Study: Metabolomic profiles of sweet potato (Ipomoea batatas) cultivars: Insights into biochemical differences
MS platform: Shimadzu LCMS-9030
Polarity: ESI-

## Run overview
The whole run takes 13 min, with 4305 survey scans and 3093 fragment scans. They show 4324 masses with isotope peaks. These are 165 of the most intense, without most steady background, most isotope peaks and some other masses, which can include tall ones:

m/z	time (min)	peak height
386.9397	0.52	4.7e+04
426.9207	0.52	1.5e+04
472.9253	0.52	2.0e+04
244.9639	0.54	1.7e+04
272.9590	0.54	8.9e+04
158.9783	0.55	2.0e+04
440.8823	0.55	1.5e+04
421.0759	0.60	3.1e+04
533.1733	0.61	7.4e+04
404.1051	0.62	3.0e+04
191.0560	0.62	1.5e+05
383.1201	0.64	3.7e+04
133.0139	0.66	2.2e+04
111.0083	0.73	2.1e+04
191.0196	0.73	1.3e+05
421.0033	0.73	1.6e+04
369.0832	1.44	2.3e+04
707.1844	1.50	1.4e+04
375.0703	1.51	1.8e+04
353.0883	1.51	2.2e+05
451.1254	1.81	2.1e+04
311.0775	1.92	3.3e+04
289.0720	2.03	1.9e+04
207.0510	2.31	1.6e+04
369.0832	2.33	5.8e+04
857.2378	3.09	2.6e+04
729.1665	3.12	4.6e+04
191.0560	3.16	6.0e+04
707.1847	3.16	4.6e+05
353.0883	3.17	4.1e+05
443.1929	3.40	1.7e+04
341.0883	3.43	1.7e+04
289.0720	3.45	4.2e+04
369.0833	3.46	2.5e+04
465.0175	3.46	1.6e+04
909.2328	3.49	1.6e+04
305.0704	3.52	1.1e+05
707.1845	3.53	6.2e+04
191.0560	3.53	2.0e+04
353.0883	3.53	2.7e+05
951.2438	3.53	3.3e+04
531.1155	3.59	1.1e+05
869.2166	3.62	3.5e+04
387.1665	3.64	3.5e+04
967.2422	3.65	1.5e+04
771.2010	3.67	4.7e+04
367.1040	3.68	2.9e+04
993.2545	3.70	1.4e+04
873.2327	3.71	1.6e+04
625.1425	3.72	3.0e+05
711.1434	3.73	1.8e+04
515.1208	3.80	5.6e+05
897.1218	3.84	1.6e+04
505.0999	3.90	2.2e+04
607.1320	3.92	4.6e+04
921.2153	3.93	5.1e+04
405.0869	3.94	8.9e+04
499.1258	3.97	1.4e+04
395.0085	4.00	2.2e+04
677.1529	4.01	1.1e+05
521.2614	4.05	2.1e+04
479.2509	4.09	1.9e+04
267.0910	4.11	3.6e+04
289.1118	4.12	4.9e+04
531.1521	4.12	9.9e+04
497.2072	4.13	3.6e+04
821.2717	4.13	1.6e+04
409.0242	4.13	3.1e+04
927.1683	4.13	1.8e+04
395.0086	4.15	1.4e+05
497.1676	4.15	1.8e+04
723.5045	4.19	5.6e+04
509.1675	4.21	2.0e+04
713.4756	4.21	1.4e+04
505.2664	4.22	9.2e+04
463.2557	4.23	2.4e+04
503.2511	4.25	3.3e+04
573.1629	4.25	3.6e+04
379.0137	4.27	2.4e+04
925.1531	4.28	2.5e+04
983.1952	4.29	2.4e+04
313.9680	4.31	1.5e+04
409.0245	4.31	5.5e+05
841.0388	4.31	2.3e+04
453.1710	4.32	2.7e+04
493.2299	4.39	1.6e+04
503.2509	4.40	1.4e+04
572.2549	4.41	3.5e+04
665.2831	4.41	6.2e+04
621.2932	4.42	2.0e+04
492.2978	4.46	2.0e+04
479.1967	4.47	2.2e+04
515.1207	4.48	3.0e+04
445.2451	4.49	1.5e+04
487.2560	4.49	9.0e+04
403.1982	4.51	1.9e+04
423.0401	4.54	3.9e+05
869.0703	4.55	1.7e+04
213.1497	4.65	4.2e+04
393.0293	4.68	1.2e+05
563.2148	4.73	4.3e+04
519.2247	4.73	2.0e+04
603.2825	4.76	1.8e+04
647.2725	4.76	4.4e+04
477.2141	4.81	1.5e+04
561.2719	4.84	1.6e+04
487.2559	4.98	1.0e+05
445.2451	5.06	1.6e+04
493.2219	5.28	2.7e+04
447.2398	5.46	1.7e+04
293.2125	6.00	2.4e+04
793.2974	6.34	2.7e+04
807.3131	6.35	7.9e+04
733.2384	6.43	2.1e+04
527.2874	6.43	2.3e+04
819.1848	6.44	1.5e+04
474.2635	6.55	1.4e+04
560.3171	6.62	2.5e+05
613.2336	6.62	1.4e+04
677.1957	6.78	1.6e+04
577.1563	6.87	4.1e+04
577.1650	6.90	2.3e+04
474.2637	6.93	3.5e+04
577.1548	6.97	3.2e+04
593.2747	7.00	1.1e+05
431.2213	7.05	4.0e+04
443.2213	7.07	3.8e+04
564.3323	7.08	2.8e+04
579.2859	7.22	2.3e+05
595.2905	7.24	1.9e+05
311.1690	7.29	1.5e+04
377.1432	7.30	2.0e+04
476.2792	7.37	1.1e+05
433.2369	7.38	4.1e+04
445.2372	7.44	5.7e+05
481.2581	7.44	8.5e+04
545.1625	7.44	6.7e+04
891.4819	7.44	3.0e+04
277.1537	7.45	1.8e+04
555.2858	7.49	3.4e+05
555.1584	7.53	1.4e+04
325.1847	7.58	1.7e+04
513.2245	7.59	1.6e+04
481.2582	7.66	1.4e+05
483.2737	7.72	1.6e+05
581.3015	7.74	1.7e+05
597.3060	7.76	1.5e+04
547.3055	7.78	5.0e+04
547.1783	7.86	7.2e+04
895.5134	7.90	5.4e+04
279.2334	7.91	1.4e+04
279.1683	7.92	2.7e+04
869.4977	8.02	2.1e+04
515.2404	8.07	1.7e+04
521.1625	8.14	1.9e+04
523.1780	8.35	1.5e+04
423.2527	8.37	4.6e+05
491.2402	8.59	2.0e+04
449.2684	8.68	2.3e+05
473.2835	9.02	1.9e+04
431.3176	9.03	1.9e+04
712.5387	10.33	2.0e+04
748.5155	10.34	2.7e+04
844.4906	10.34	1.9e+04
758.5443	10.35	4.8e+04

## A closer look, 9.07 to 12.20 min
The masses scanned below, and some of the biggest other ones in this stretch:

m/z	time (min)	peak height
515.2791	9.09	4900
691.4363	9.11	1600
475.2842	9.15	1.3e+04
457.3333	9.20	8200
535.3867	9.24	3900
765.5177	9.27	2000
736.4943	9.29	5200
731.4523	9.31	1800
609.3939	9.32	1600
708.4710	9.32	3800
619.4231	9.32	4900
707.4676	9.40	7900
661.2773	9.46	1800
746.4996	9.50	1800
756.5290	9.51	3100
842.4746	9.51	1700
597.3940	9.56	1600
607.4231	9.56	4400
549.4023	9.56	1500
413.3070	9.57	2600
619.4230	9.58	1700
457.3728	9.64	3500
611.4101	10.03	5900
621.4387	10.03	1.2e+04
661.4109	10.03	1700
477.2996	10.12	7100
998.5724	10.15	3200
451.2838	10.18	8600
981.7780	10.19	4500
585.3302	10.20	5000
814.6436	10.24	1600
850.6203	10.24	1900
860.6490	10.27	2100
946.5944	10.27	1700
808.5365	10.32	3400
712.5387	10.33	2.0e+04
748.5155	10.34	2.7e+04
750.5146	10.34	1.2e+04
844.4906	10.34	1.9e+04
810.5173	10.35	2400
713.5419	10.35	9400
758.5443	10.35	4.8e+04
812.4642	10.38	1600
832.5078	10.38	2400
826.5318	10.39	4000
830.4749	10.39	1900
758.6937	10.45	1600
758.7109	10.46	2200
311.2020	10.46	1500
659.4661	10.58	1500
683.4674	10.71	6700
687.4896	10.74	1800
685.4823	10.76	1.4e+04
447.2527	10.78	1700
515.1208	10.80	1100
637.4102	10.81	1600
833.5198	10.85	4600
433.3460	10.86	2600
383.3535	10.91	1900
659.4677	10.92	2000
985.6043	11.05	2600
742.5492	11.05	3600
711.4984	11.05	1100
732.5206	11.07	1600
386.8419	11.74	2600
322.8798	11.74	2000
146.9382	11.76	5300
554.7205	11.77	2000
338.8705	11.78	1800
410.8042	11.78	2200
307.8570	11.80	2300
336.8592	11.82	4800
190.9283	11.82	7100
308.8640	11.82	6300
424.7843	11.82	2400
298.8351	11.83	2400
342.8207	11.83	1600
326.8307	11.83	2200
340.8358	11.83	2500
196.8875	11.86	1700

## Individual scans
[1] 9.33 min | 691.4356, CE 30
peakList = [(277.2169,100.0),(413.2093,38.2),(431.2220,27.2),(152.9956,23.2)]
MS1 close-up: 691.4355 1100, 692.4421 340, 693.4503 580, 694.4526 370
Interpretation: The ion is C39H64O8P-. Likely class: Glycerophospholipids.
Annotated peaks: 152.9956 = C3H6O5P-; 277.2169 = C18H29O2-; 413.2093 = C21H34O6P-

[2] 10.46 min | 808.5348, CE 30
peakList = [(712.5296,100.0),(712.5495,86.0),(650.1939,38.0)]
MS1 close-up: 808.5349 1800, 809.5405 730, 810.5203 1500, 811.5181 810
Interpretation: Tentative composition C41H79NO12P-. A better scan would help confirm this.

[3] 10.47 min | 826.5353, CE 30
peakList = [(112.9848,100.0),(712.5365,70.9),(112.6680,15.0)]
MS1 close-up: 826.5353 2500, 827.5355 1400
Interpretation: Tentative composition C42H77NNaO13-. This ion alone may not settle the call.
Annotated peaks: 112.9848 = C2H2NaO4-; 712.5365 = C40H74NO9- (C2H3NaO4 lost)

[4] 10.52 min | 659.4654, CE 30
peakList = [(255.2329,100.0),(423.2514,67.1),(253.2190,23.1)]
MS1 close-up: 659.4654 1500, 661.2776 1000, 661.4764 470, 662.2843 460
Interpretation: [M-H]- of C36H69O8P; a weak lead is CCCCCCC=CCCCCCCCC(=O)OC(COC(=O)CCCCCCCCCCCCCCC)COP(=O)(O)OC or something close to it.
Annotated peaks: 255.2329 = C16H31O2-; 423.2514 = C20H40O7P-

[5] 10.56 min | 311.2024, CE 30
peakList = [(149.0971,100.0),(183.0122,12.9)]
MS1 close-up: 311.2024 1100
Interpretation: Likely formula C21H28O2 ([M-H]-, ion C21H27O2-).
Chance of each structure for C21H28O2 [M-H]-: 10% 2-[(3,5-diethyl-2-hydroxyphenyl)methyl]-4,6-diethylphenol, CCc1cc(CC)c(O)c(Cc2cc(CC)cc(CC)c2O)c1; 7% Cc1cc(Cc2cc(C)c(C(C)C)cc2O)c(O)cc1C(C)C; 6% 2-tert-butyl-6-[(3-tert-butyl-2-hydroxyphenyl)methyl]phenol, CC(C)(C)c1cccc(Cc2cccc(C(C)(C)C)c2O)c1O; 6% 4-tert-butyl-2-[(5-tert-butyl-2-hydroxyphenyl)methyl]phenol, CC(C)(C)c1ccc(O)c(Cc2cc(C(C)(C)C)ccc2O)c1; 71% none of these
Annotated peaks: 149.0971 = C10H13O- (C11H14O lost)

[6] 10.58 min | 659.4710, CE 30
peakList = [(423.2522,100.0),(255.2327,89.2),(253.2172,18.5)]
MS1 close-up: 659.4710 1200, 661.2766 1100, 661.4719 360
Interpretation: [M-H]- of C36H69O8P; a weak lead is CCCCCCC=CCCCCCCCC(=O)OC(COC(=O)CCCCCCCCCCCCCCC)COP(=O)(O)OC or something close to it. Likely class: Glycerophospholipids.
Annotated peaks: 253.2172 = C16H29O2-; 255.2327 = C16H31O2-; 423.2522 = C20H40O7P-

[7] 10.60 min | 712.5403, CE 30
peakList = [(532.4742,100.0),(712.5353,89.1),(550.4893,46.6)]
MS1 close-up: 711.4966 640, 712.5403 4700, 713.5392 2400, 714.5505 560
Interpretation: Likely formula C40H75NO9 ([M-H]-, ion C40H74NO9-).
Annotated peaks: 532.4742 = C34H62NO3- (C6H12O6 lost); 712.5353 = C40H74NO9- precursor

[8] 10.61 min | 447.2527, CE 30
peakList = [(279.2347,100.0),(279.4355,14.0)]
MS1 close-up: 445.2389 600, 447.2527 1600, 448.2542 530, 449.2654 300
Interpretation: The ion is C22H40O7P-. A better scan would help confirm this.

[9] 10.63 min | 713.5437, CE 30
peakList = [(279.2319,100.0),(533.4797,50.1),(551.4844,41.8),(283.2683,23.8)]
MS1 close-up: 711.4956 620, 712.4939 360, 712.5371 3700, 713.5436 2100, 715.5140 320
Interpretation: A weak lead: HexCer 34:2;O3, C40H75NO9, [M-H]-. The selected precursor is its M+1 isotope peak.

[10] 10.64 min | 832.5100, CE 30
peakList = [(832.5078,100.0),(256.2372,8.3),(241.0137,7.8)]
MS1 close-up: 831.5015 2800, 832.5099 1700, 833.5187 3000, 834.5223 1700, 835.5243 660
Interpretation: Tentative composition C43H76O13P-. The selected precursor is its M+1 isotope peak.

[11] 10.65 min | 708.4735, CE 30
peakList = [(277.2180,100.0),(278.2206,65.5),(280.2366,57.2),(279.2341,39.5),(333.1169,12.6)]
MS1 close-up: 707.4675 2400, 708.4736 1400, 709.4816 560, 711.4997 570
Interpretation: The ion is C40H68O8P-. The selected precursor is its M+1 isotope peak.

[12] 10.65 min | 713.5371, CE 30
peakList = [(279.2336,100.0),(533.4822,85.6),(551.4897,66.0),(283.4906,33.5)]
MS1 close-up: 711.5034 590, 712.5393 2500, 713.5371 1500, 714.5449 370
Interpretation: Tentative composition C44H73O7-. A better scan would help confirm this.

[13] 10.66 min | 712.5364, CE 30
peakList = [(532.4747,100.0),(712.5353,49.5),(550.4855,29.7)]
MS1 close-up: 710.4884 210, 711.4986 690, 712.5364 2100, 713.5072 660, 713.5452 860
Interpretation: Likely formula C40H75NO9 ([M-H]-, ion C40H74NO9-).
Annotated peaks: 532.4747 = C34H62NO3- (C6H12O6 lost); 712.5353 = C40H74NO9- precursor

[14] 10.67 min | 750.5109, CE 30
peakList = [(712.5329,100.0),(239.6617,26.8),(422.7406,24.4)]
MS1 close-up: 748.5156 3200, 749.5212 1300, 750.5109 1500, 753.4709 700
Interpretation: A weak lead: HexCer 34:2;O3, C40H75NO9, [M+Cl]-. The selected precursor is its M+2 isotope peak.

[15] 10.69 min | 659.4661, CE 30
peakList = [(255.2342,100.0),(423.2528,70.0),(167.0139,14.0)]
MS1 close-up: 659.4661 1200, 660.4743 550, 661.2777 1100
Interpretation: The ion is C36H68O8P-.

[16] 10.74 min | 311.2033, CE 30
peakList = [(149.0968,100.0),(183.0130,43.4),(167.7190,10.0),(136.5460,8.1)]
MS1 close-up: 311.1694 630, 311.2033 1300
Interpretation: Likely formula C21H28O2 ([M-H]-, ion C21H27O2-).
Chance of each structure for C21H28O2 [M-H]-: 10% 2-[(3,5-diethyl-2-hydroxyphenyl)methyl]-4,6-diethylphenol, CCc1cc(CC)c(O)c(Cc2cc(CC)cc(CC)c2O)c1; 7% Cc1cc(Cc2cc(C)c(C(C)C)cc2O)c(O)cc1C(C)C; 6% 2-tert-butyl-6-[(3-tert-butyl-2-hydroxyphenyl)methyl]phenol, CC(C)(C)c1cccc(Cc2cccc(C(C)(C)C)c2O)c1O; 6% 4-tert-butyl-2-[(5-tert-butyl-2-hydroxyphenyl)methyl]phenol, CC(C)(C)c1ccc(O)c(Cc2cc(C(C)(C)C)ccc2O)c1; 71% none of these
Annotated peaks: 149.0968 = C10H13O- (C11H14O lost)

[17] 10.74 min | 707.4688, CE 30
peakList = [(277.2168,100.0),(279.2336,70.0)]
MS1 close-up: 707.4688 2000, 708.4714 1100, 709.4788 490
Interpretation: Likely formula C40H69O8P ([M-H]-, ion C40H68O8P-).
Chance of each structure for C40H69O8P [M-H]-: 16% CCCCCC=CCC=CCC=CCCCCC(=O)OCC(COP(=O)(O)OC)OC(=O)CCCCCCCC=CCC=CCCCCC (in silico); 84% none of these
Annotated peaks: 277.2168 = C18H29O2-

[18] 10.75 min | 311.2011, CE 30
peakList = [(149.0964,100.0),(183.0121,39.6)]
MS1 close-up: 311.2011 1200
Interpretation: Likely formula C21H28O2 ([M-H]-, ion C21H27O2-).
Chance of each structure for C21H28O2 [M-H]-: 10% 2-[(3,5-diethyl-2-hydroxyphenyl)methyl]-4,6-diethylphenol, CCc1cc(CC)c(O)c(Cc2cc(CC)cc(CC)c2O)c1; 7% Cc1cc(Cc2cc(C)c(C(C)C)cc2O)c(O)cc1C(C)C; 6% 2-tert-butyl-6-[(3-tert-butyl-2-hydroxyphenyl)methyl]phenol, CC(C)(C)c1cccc(Cc2cccc(C(C)(C)C)c2O)c1O; 6% 4-tert-butyl-2-[(5-tert-butyl-2-hydroxyphenyl)methyl]phenol, CC(C)(C)c1ccc(O)c(Cc2cc(C(C)(C)C)ccc2O)c1; 71% none of these
Annotated peaks: 149.0964 = C10H13O- (C11H14O lost)

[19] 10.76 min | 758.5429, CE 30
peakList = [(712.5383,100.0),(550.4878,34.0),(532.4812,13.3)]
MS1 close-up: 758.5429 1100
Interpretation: Comes out with scan 7, and together they fit one molecule, C40H75NO9, as [M-H]- there and [M+HCOO]- here. The ion is then C41H76NO11-.
Annotated peaks: 712.5383 = C40H74NO9- (CH2O2 lost)

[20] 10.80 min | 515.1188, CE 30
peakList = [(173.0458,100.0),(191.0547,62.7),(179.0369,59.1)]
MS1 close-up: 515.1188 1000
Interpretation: The ion is C25H23O12-. A better scan would help confirm this.

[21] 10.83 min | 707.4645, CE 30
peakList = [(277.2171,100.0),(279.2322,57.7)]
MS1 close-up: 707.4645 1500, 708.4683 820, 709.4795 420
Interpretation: Likely formula C40H69O8P ([M-H]-, ion C40H68O8P-). Likely class: Glycerophospholipids.
Chance of each structure for C40H69O8P [M-H]-: 16% CCCCCC=CCC=CCC=CCCCCC(=O)OCC(COP(=O)(O)OC)OC(=O)CCCCCCCC=CCC=CCCCCC (in silico); 84% none of these
Annotated peaks: 277.2171 = C18H29O2-; 279.2322 = C18H31O2-

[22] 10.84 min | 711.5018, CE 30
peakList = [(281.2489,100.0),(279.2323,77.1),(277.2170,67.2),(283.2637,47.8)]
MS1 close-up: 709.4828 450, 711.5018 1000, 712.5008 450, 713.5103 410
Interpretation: Likely formula C40H73O8P ([M-H]-, ion C40H72O8P-).
Annotated peaks: 277.2170 = C18H29O2-; 279.2323 = C18H31O2-; 281.2489 = C18H33O2-; 283.2637 = C18H35O2-

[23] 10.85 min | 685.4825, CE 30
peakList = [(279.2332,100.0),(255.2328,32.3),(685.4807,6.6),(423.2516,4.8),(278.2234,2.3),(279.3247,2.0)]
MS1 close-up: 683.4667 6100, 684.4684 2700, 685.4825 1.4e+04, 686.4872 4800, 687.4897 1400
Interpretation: Likely formula C38H71O8P ([M-H]-, ion C38H70O8P-).
Chance of each structure for C38H71O8P [M-H]-: 13% CCCCCC=CCC=CCCCCCCCC(=O)OCC(COP(=O)(O)OC)OC(=O)CCCCCCCCCCCCCCC (in silico); 11% CCCCCCC=CCCCCCCCC(=O)OCC(COP(=O)(O)OC)OC(=O)CCCCCCCC=CCCCCCCCC; 4% CCCCCCCC=CCCCCCCCC(=O)OCC(COP(=O)(O)OC)OC(=O)CCCCCCCC=CCCCCCCC; 72% none of these
Annotated peaks: 255.2328 = C16H31O2-; 279.2332 = C18H31O2-; 423.2516 = C20H40O7P-; 685.4807 = C38H70O8P- precursor

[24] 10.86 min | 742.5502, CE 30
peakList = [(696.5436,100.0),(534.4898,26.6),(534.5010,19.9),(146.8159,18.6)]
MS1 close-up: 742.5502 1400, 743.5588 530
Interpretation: The ion is C41H76NO10-. A better scan would help confirm this.
Annotated peaks: 534.4898 = C34H64NO3-; 696.5436 = C40H74NO8- (CH2O2 lost)

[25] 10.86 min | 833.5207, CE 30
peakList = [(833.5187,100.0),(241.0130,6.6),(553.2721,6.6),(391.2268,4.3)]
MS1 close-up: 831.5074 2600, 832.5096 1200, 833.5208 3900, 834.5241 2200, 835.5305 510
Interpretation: Likely formula C43H79O13P ([M-H]-, ion C43H78O13P-). Likely class: Glycerophospholipids.
Annotated peaks: 391.2268 = C26H31O3-; 833.5187 = C43H78O13P- precursor

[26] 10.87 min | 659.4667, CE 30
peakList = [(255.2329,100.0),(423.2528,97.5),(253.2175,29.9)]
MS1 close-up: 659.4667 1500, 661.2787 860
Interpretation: [M-H]- of C36H69O8P; a weak lead is CCCCCCC=CCCCCCCCC(=O)OC(COC(=O)CCCCCCCCCCCCCCC)COP(=O)(O)OC or something close to it.
Annotated peaks: 253.2175 = C16H29O2-; 255.2329 = C16H31O2-

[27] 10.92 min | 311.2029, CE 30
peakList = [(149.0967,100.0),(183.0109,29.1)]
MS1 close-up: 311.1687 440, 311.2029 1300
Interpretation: Likely formula C21H28O2 ([M-H]-, ion C21H27O2-).
Chance of each structure for C21H28O2 [M-H]-: 10% 2-[(3,5-diethyl-2-hydroxyphenyl)methyl]-4,6-diethylphenol, CCc1cc(CC)c(O)c(Cc2cc(CC)cc(CC)c2O)c1; 7% Cc1cc(Cc2cc(C)c(C(C)C)cc2O)c(O)cc1C(C)C; 6% 2-tert-butyl-6-[(3-tert-butyl-2-hydroxyphenyl)methyl]phenol, CC(C)(C)c1cccc(Cc2cccc(C(C)(C)C)c2O)c1O; 6% 4-tert-butyl-2-[(5-tert-butyl-2-hydroxyphenyl)methyl]phenol, CC(C)(C)c1ccc(O)c(Cc2cc(C(C)(C)C)ccc2O)c1; 71% none of these
Annotated peaks: 149.0967 = C10H13O- (C11H14O lost)

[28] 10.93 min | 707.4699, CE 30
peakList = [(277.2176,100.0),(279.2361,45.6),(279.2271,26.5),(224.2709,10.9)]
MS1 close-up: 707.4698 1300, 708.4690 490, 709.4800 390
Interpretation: Likely formula C40H69O8P ([M-H]-, ion C40H68O8P-). A better scan would help confirm this.
Chance of each structure for C40H69O8P [M-H]-: 13% CCCCCC=CCC=CCC=CCCCCC(=O)OCC(COP(=O)(O)OC)OC(=O)CCCCCCCC=CCC=CCCCCC (in silico); 87% none of these
Annotated peaks: 277.2176 = C18H29O2-

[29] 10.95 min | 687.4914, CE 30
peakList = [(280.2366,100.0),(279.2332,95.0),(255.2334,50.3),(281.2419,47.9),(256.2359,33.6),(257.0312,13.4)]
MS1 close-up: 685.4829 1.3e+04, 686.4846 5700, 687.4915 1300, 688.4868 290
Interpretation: Tentative composition C38H70O8P-. The selected precursor is its M+2 isotope peak.

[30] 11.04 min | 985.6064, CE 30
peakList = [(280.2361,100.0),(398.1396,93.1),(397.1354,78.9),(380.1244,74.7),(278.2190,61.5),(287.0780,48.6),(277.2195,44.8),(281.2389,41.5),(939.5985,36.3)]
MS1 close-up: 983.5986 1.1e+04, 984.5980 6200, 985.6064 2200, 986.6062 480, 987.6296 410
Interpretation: Tentative composition C55H86NO14-. The selected precursor is its M+1 isotope peak.

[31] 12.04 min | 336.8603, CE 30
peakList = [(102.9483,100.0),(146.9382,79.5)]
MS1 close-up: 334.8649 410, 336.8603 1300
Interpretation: Reads as inorganic or metal-containing ion.

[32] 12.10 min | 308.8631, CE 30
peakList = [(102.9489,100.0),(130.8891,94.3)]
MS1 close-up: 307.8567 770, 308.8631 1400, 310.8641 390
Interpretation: Reads as inorganic or metal-containing ion. A better scan would help confirm this.

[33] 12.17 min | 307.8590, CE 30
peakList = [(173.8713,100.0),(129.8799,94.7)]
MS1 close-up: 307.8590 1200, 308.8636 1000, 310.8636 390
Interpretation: Reads as inorganic or metal-containing ion. A better scan would help confirm this.

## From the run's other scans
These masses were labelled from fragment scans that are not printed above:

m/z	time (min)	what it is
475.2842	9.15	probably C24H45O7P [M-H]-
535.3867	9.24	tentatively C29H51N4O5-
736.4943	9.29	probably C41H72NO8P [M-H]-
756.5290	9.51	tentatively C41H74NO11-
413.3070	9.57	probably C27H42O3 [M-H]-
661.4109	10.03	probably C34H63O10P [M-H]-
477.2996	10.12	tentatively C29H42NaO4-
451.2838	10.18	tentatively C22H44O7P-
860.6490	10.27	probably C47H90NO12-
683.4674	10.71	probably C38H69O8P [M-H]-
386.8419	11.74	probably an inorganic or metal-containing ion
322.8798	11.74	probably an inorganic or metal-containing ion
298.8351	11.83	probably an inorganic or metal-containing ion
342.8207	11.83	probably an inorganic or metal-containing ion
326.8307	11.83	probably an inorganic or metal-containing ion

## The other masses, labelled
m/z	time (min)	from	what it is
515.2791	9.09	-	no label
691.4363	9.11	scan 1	C39H64O8P-
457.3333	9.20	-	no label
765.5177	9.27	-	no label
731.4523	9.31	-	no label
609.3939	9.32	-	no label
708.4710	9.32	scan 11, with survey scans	probably an isotope peak of 707.4676
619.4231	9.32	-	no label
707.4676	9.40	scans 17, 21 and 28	probably C40H69O8P [M-H]-
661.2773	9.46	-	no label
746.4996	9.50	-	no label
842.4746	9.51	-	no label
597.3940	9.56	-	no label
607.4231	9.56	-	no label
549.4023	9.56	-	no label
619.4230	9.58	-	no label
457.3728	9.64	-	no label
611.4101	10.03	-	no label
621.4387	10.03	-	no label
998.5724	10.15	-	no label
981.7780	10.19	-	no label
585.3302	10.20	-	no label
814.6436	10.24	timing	probably [M-H]- of the molecule that gives 860.6490 (C46H89NO10)
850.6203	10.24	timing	probably [M+Cl]- of the molecule that gives 860.6490 (C46H89NO10)
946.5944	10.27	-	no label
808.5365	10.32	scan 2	tentatively C41H79NO12P-
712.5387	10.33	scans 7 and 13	probably C40H75NO9 [M-H]-
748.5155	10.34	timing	probably [M+Cl]- of the molecule that gives 712.5387 (C40H75NO9)
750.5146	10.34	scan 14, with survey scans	probably an isotope peak of 748.5155
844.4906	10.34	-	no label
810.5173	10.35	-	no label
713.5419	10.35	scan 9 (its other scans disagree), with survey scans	probably an isotope peak of 712.5387
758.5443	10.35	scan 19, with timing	probably [M+HCOO]- of the molecule that gives 712.5387 (C40H75NO9)
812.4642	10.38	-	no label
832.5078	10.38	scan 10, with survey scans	probably an isotope peak of 831.5045
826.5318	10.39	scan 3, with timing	tentatively C42H77NNaO13-, though it may just be [M+CF3COO]- of the molecule that gives 712.5387 (C40H75NO9)
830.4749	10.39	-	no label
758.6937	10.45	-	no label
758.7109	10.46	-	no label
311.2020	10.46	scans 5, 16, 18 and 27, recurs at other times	probably C21H28O2 [M-H]- (perhaps background, or a peak's tail)
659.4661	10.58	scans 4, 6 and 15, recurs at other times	tentatively CCCCCCC=CCCCCCCCC(=O)OC(COC(=O)CCCCCCCCCCCCCCC)COP(=O)(O)OC or an isomer, C36H69O8P [M-H]- (perhaps background, or a peak's tail)
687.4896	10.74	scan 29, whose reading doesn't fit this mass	no label
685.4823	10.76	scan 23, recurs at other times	probably C38H71O8P [M-H]- (perhaps background, or a peak's tail)
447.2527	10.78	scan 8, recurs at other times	probably C22H40O7P- (perhaps background, or a peak's tail)
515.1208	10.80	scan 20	probably C25H23O12-
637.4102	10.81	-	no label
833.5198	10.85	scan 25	probably C43H79O13P [M-H]-
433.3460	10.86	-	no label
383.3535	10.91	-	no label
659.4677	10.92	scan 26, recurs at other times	tentatively CCCCCCC=CCCCCCCCC(=O)OC(COC(=O)CCCCCCCCCCCCCCC)COP(=O)(O)OC or an isomer, C36H69O8P [M-H]- (perhaps background, or a peak's tail)
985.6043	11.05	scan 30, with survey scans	probably an isotope peak of 983.5977
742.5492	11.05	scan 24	probably C41H76NO10-
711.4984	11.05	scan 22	probably C40H73O8P [M-H]-
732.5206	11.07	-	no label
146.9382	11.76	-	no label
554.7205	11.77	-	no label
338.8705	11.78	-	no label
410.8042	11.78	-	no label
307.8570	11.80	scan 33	probably an inorganic or metal-containing ion
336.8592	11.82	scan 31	probably an inorganic or metal-containing ion
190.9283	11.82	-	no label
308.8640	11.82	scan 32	probably an inorganic or metal-containing ion
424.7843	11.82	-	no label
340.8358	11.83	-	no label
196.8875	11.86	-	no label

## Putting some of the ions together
- At 10.27 min, 3 masses probably come from one molecule, C46H89NO10: 860.6490 [M+HCOO]-, 814.6436 [M-H]- and 850.6203 [M+Cl]-.
- At 10.33 min, 3 masses probably come from one molecule, C40H75NO9: 712.5387 [M-H]-, 758.5443 [M+HCOO]- and 748.5155 [M+Cl]-.